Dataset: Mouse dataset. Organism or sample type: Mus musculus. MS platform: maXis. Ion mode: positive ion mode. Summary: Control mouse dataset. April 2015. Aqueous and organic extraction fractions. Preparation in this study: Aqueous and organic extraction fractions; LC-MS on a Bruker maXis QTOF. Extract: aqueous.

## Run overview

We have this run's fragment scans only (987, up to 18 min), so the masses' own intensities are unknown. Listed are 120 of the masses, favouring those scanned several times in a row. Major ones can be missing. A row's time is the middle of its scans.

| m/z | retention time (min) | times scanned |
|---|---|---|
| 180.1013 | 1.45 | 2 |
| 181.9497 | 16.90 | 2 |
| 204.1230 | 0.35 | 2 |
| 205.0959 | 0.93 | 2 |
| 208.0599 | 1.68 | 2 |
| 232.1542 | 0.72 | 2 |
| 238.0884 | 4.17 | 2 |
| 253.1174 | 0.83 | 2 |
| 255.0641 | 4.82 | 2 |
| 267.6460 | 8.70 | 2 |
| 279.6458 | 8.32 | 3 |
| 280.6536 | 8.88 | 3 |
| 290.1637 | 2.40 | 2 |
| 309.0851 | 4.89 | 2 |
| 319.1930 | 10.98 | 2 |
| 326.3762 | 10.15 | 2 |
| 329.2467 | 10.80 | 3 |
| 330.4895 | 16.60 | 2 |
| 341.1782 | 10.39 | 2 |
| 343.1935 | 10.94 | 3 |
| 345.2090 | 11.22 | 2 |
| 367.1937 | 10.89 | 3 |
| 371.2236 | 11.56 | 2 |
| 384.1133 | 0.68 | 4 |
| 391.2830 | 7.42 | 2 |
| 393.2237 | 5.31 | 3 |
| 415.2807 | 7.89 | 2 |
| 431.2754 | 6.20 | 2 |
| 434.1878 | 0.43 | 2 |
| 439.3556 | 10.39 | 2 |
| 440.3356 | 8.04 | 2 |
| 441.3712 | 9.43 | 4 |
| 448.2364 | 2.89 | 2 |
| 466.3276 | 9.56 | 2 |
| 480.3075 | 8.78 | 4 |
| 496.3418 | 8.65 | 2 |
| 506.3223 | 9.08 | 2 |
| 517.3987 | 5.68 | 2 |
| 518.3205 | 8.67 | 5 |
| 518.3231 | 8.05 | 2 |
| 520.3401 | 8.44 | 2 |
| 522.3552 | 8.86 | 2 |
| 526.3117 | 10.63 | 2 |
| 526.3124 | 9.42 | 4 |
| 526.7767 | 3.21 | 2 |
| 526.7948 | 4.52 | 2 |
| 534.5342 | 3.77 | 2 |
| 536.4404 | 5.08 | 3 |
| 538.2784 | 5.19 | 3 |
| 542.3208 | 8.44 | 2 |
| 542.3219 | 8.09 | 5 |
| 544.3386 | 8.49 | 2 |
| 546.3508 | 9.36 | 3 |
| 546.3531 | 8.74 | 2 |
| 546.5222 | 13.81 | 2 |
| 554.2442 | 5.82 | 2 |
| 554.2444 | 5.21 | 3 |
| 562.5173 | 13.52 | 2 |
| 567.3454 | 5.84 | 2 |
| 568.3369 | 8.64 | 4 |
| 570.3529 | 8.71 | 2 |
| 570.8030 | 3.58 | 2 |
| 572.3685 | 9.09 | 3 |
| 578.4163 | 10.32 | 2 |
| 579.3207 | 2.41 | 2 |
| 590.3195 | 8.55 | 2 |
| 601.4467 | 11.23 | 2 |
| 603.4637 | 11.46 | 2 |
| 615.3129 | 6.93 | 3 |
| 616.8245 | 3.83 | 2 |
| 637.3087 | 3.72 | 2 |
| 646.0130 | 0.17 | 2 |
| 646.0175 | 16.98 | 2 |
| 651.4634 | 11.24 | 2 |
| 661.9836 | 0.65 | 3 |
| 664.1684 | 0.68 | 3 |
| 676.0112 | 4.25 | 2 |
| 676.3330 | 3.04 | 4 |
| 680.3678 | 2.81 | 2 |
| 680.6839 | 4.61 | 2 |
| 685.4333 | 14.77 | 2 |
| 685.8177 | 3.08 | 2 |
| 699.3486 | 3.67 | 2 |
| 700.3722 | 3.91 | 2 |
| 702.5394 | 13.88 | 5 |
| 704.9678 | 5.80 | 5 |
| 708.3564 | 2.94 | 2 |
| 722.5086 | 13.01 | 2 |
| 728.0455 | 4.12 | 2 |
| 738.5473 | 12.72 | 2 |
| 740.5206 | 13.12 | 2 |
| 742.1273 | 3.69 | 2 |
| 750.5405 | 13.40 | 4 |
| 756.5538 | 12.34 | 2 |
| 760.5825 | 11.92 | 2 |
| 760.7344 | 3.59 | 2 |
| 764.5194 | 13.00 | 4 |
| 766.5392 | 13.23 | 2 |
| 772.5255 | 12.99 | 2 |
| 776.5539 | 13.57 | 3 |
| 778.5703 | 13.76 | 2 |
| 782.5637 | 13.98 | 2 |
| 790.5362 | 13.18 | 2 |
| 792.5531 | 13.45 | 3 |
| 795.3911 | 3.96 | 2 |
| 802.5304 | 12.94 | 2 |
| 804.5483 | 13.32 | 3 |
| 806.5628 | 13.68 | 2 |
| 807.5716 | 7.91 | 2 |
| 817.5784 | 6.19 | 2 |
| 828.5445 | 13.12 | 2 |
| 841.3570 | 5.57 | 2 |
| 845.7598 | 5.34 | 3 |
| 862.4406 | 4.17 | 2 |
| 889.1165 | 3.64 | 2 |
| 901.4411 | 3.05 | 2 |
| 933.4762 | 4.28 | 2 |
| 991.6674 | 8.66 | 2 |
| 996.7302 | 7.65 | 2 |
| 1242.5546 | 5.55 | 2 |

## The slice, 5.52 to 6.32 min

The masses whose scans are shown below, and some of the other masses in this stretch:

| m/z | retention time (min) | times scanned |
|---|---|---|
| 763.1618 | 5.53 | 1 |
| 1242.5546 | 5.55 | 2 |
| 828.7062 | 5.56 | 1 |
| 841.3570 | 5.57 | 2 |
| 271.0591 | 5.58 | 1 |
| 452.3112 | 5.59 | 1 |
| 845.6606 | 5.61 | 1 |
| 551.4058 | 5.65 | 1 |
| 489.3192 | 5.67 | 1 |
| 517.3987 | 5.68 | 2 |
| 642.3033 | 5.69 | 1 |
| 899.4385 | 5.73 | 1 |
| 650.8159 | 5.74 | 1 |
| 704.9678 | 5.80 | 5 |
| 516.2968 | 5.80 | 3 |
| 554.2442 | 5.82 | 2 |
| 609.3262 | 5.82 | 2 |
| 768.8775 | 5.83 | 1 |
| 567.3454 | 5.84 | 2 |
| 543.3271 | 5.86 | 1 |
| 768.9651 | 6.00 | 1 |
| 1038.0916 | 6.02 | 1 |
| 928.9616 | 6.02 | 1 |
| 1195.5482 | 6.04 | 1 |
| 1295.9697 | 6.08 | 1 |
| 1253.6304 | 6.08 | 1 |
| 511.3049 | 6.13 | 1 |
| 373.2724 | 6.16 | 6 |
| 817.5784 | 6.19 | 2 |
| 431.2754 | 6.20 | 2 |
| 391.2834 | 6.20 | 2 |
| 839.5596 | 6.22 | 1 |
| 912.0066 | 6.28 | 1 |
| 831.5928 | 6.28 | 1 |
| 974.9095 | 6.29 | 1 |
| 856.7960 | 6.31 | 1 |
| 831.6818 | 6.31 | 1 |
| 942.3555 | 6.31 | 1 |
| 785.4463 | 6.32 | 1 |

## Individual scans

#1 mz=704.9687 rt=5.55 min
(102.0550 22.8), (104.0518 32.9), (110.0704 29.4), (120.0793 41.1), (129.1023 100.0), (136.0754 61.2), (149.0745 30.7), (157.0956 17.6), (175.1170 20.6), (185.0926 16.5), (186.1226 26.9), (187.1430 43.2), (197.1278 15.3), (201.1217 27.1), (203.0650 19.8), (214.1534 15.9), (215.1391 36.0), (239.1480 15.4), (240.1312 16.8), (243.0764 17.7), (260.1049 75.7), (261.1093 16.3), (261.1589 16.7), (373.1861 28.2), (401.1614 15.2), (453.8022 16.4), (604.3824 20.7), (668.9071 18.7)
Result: Fragments with one fitting formula: 136.0754 C8H10NO+, 110.0704 C5H8N3+, 102.0550 C4H8NO2+. No formula scored well. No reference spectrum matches.

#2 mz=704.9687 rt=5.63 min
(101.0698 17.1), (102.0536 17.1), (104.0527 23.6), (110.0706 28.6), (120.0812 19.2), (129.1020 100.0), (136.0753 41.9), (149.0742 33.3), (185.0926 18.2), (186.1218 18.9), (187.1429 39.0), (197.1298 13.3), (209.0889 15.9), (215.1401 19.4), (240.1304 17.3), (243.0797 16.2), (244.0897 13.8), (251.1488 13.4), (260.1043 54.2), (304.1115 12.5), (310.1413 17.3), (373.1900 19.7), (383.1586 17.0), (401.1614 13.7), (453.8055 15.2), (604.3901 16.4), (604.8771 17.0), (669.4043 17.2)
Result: Fragments with one fitting formula: 120.0812 C8H10N+, 110.0706 C5H8N3+, 102.0536 C4H8NO2+, 101.0698 C4H9N2O+. No formula scored well. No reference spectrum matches.

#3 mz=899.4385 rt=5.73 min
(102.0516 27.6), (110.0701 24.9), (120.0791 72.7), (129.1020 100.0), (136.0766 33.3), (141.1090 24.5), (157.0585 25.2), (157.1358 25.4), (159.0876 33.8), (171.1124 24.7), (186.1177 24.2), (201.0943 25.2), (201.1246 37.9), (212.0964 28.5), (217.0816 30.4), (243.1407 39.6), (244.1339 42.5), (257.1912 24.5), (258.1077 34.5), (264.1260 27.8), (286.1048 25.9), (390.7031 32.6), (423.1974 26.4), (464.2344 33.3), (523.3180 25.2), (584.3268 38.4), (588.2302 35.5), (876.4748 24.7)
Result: Fragments with one fitting formula: 110.0701 C5H8N3+. No formula scored well. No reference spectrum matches.

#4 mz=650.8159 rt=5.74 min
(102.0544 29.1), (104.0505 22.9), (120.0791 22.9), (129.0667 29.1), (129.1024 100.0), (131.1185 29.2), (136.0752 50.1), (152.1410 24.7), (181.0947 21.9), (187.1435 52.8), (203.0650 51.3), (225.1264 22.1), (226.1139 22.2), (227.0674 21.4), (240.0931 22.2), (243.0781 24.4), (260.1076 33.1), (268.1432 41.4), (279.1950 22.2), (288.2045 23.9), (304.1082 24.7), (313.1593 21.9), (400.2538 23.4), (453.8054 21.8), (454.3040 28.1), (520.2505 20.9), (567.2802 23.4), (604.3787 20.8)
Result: Fragments with one fitting formula: 102.0544 C4H8NO2+. No formula scored well. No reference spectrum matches.

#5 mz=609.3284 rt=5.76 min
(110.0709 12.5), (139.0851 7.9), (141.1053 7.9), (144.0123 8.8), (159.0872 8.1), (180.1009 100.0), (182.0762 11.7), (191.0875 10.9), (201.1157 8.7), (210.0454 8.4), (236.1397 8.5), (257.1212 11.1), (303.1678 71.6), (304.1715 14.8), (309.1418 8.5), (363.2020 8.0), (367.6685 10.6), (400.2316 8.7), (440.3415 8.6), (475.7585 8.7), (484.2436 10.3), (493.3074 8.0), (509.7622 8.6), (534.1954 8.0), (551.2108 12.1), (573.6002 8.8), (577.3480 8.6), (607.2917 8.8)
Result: Best ion formula, uncertain: C33H45N4O7+. The call may need more than this one scan.
Peak assignments: 400.2316 = C20H34NO7+; 363.2020 = C18H27N4O4+; 309.1418 = C15H21N2O5+; 303.1678 = C17H23N2O3+; 182.0762 = C4H12N3O5+; 180.1009 = C10H14NO2+; 159.0872 = C5H11N4O2+; 139.0851 = C7H11N2O+; 110.0709 = C5H8N3+

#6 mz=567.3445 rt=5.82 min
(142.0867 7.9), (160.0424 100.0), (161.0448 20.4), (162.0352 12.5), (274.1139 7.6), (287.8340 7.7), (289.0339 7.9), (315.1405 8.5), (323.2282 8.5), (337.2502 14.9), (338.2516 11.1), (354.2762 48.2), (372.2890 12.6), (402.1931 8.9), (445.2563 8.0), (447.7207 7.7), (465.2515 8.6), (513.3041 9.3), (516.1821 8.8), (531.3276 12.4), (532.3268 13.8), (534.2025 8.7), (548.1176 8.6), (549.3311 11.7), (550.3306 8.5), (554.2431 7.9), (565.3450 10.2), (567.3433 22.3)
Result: Fragments with one fitting formula: 142.0867 C7H12NO2+. No formula scored well. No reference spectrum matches.

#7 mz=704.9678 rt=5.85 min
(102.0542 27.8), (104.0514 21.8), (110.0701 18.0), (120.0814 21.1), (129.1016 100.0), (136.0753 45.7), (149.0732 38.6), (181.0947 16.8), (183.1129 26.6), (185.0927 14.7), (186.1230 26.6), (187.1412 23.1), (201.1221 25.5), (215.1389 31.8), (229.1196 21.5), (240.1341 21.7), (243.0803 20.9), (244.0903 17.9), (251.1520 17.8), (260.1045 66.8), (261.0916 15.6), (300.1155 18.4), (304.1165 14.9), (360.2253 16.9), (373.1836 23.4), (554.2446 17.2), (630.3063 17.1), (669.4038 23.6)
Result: Fragments with one fitting formula: 110.0701 C5H8N3+, 102.0542 C4H8NO2+. No formula scored well. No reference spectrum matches.

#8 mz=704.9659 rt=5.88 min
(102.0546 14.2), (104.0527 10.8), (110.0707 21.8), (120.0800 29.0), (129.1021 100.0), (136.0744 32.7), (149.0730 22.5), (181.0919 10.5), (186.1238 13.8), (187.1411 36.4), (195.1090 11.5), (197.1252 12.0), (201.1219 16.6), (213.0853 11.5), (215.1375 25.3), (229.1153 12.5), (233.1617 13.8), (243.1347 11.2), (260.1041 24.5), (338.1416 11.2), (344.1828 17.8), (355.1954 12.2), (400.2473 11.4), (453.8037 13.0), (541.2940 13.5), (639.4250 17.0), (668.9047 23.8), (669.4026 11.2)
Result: Fragments with one fitting formula: 120.0800 C8H10N+, 102.0546 C4H8NO2+. No formula scored well. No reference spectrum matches.

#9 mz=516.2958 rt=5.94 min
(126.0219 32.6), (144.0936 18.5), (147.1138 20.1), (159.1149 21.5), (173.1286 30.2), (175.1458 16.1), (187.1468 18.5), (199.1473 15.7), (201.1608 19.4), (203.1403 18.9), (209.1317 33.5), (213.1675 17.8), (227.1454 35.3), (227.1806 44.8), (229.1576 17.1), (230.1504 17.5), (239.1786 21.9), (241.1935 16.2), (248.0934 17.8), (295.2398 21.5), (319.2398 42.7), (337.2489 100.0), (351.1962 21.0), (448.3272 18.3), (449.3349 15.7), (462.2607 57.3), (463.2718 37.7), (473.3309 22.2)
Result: Ion formula C26H46NO7S+; adduct and structure open. Class: Steroids and steroid derivatives.
Peak assignments: 463.2718 = C23H43O7S+; 319.2398 = C24H31+; 248.0934 = C10H18NO4S+; 241.1935 = C18H25+; 239.1786 = C18H23+; 229.1576 = C16H21O+; 227.1806 = C14H27S+; 227.1454 = C13H23OS+; 213.1675 = C13H25S+; 209.1317 = C16H17+; 199.1473 = C15H19+; 187.1468 = C14H19+; 144.0936 = C11H12+•; 126.0219 = C2H8NO3S+

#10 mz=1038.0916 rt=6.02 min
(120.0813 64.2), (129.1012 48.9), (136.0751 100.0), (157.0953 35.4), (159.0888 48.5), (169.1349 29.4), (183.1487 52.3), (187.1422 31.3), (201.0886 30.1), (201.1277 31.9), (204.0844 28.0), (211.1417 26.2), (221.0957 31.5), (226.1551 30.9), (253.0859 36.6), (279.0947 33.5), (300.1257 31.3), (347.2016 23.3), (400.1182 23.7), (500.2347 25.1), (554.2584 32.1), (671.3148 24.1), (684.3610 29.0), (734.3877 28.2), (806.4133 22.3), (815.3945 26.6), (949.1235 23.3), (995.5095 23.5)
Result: Fragments with one fitting formula: 120.0813 C8H10N+. No formula scored well. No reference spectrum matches.

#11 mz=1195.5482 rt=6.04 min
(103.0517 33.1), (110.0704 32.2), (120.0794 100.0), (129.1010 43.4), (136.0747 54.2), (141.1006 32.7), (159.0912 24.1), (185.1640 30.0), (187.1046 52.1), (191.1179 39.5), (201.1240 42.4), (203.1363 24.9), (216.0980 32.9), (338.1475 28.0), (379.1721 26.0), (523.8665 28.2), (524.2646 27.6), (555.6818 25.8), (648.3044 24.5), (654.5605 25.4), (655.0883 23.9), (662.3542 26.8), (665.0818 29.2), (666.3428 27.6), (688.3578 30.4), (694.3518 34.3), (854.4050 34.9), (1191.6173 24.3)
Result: Fragments with one fitting formula: 159.0912 C10H11N2+, 110.0704 C5H8N3+. No formula scored well. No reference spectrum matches.

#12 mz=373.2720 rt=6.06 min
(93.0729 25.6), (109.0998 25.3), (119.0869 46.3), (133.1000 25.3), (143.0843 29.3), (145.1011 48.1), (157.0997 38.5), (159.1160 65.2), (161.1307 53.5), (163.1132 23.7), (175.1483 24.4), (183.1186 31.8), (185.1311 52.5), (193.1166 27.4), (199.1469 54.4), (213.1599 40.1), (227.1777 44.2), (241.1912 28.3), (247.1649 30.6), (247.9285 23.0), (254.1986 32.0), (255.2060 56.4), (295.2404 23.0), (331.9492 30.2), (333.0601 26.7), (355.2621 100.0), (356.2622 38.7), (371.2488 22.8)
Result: Ion formula C24H37O3+; adduct and structure open.

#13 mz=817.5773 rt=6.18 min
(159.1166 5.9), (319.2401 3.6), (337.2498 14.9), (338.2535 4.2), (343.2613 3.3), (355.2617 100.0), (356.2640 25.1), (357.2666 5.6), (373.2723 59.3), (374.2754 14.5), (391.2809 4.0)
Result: Best ion formula, uncertain: C48H81O10+.
Peak assignments: 373.2723 = C24H37O3+; 355.2617 = C24H35O2+; 337.2498 = C24H33O+; 159.1166 = C12H15+

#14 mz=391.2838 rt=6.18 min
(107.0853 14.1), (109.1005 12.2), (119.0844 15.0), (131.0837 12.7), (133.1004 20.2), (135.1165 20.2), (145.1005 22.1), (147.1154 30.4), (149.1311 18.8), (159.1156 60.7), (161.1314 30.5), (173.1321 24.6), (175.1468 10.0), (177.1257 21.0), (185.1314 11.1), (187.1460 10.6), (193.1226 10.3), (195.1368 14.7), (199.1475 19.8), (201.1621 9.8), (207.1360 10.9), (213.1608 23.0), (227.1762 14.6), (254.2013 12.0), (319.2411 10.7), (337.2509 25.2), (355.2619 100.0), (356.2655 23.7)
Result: Ion C24H39O4+, likely [M+H]+ of C24H38O4; structure open. Class: Steroids and steroid derivatives.
Ranked candidates: CC(CCC(=O)O)C1CCC2C3CC(=O)C4CC(O)CCC4(C)C3CCC12C as [M+H]+: 0.16; 3beta,7beta-Dihydroxychol-5-en-24-oic Acid, CC(CCC(=O)O)C1CCC2C3C(O)C=C4CC(O)CCC4(C)C3CCC12C as [M+H]+: 0.06; Muricholic acid, CC(CCC(=O)O)C1CCC2C3C(O)C(O)C4CC(O)CCC4(C)C3CCC12C as [M+H-H2O]+: 0.04; 12alpha-hydroxy-3-oxo-5beta-cholan-24-oate, CC(CCC(=O)O)C1CCC2C3CCC4CC(=O)CCC4(C)C3CC(O)C12C as [M+H]+: 0.04; something else: 0.70
Peak assignments: 355.2619 = C24H35O2+; 337.2509 = C24H33O+; 319.2411 = C24H31+; 254.2013 = C19H26+•; 207.1360 = C13H19O2+; 201.1621 = C15H21+; 199.1475 = C15H19+; 195.1368 = C12H19O2+; 193.1226 = C12H17O2+; 185.1314 = C14H17+; 177.1257 = C12H17O+; 175.1468 = C13H19+; 173.1321 = C13H17+; 161.1314 = C12H17+; 159.1156 = C12H15+; 149.1311 = C11H17+; 147.1154 = C11H15+; 145.1005 = C11H13+; 135.1165 = C10H15+; 133.1004 = C10H13+; 119.0844 = C9H11+; 109.1005 = C8H13+; 107.0853 = C8H11+

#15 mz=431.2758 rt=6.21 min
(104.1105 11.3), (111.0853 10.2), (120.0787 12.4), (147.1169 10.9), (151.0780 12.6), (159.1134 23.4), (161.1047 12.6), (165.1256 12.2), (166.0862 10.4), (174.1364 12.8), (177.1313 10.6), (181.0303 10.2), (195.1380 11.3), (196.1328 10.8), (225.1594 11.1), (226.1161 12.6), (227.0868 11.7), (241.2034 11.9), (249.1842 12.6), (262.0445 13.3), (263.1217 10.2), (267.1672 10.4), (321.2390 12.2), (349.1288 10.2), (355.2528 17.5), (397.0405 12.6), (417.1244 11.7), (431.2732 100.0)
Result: Ion formula C24H40NaO5+; adduct and structure open. A better scan would help confirm this.

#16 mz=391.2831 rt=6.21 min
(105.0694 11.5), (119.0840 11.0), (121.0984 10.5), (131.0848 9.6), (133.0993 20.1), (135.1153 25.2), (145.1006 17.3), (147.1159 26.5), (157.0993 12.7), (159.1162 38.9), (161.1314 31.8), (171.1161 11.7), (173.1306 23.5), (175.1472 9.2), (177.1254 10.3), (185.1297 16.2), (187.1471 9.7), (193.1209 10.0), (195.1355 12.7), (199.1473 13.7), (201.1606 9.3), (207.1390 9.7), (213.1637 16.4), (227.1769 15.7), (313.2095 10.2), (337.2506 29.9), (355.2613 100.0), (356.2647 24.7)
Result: Ion C24H39O4+, likely [M+H]+ of C24H38O4; structure open.
Ranked candidates: CC(CCC(=O)O)C1CCC2C3CC(=O)C4CC(O)CCC4(C)C3CCC12C as [M+H]+: 0.16; 3beta,7beta-Dihydroxychol-5-en-24-oic Acid, CC(CCC(=O)O)C1CCC2C3C(O)C=C4CC(O)CCC4(C)C3CCC12C as [M+H]+: 0.06; Muricholic acid, CC(CCC(=O)O)C1CCC2C3C(O)C(O)C4CC(O)CCC4(C)C3CCC12C as [M+H-H2O]+: 0.04; 12alpha-hydroxy-3-oxo-5beta-cholan-24-oate, CC(CCC(=O)O)C1CCC2C3CCC4CC(=O)CCC4(C)C3CC(O)C12C as [M+H]+: 0.04; something else: 0.70
Peak assignments: 355.2613 = C24H35O2+; 337.2506 = C24H33O+; 213.1637 = C16H21+; 199.1473 = C15H19+; 193.1209 = C12H17O2+; 187.1471 = C14H19+; 175.1472 = C13H19+; 171.1161 = C13H15+; 161.1314 = C12H17+; 159.1162 = C12H15+; 147.1159 = C11H15+; 145.1006 = C11H13+; 135.1153 = C10H15+; 131.0848 = C10H11+; 105.0694 = C8H9+

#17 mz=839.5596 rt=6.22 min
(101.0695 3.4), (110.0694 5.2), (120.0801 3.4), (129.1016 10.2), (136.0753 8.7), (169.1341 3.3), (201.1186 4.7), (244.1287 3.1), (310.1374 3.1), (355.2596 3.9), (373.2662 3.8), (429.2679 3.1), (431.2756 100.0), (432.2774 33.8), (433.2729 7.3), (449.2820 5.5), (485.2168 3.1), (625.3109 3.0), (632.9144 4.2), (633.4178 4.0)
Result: [2M+Na]+ of C24H40O5. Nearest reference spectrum Muricholic acid, CC(CCC(=O)O)C1CCC2C3C(O)C(O)C4CC(O)CCC4(C)C3CCC12C; the fit is partial, so an isomer is as likely. Ambiguous: 3a,4b,7a-trihydroxy-5b-cholanoic acid (CC(CCC(=O)O)C1CCC2C3C(O)CC4C(O)C(O)CCC4(C)C3CCC12C) fits too.
Peak assignments: 355.2596 = C22H36NaO2+

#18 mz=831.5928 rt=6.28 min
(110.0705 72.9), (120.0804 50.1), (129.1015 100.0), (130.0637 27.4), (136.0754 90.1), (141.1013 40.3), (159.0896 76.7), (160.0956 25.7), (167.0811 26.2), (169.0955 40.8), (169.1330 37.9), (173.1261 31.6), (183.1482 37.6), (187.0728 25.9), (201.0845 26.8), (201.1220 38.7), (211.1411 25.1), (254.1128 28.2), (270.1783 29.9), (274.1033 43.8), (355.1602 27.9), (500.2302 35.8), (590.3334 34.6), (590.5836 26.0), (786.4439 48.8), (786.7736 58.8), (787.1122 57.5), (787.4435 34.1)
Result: Fragments with one fitting formula: 136.0754 C8H10NO+, 120.0804 C8H10N+, 110.0705 C5H8N3+. No formula scored well. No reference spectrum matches.

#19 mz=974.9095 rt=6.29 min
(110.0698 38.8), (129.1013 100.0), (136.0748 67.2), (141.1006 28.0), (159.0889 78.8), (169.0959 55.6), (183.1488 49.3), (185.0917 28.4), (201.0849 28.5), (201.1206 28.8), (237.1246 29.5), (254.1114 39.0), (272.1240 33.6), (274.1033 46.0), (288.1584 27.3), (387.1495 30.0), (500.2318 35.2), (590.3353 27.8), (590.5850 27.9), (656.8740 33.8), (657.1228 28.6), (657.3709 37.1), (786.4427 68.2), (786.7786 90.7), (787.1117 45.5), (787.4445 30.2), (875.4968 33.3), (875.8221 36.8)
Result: Best ion formula, uncertain: C62H120NO6+. Much of the strong signal is not assigned to this ion.

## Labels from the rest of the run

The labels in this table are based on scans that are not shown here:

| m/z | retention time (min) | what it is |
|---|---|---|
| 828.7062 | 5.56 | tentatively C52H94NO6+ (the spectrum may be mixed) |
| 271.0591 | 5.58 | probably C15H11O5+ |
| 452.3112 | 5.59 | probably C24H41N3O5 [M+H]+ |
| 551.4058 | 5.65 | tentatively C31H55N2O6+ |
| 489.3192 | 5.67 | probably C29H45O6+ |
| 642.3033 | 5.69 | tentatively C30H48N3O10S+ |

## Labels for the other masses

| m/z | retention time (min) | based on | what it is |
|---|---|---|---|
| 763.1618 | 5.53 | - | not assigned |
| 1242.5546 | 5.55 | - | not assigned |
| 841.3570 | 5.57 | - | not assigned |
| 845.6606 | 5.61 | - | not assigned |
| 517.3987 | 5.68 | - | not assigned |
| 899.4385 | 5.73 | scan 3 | not assigned |
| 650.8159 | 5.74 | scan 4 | not assigned |
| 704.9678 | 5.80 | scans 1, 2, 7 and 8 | not assigned |
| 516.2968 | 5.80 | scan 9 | C26H46NO7S+ |
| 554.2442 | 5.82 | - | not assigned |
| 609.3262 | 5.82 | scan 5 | tentatively C33H45N4O7+ |
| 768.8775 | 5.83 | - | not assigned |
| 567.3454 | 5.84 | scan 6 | not assigned |
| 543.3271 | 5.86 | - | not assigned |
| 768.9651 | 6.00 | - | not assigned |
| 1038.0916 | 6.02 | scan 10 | not assigned |
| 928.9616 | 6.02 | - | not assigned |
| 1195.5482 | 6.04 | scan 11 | not assigned |
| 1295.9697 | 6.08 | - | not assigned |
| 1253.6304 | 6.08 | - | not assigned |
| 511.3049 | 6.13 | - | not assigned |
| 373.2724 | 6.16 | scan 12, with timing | probably [M+H-2H2O]+ of the molecule that gives 839.5596 (tentatively Muricholic acid or an isomer) |
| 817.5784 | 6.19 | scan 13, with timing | probably [2M+H]+ of the molecule that gives 839.5596 (tentatively Muricholic acid or an isomer) |
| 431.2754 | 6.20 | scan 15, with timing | probably [M+Na]+ of the molecule that gives 839.5596 (tentatively Muricholic acid or an isomer) |
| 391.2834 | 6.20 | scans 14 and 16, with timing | probably [M+H-H2O]+ of the molecule that gives 839.5596 (tentatively Muricholic acid or an isomer) |
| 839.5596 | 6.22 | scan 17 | tentatively Muricholic acid or an isomer, C24H40O5 [2M+Na]+ |
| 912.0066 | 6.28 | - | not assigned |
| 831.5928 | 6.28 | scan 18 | not assigned |
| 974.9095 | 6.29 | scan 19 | tentatively C62H120NO6+ (the spectrum may be mixed) |
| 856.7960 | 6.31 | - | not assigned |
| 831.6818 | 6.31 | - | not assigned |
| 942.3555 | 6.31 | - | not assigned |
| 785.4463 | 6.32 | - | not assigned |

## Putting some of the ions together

- At 6.22 min, 5 masses probably come from one molecule, tentatively Muricholic acid or an isomer (C24H40O5): 839.5596 [2M+Na]+, 431.2754 [M+Na]+, 391.2834 [M+H-H2O]+, 373.2724 [M+H-2H2O]+ and 817.5784 [2M+H]+.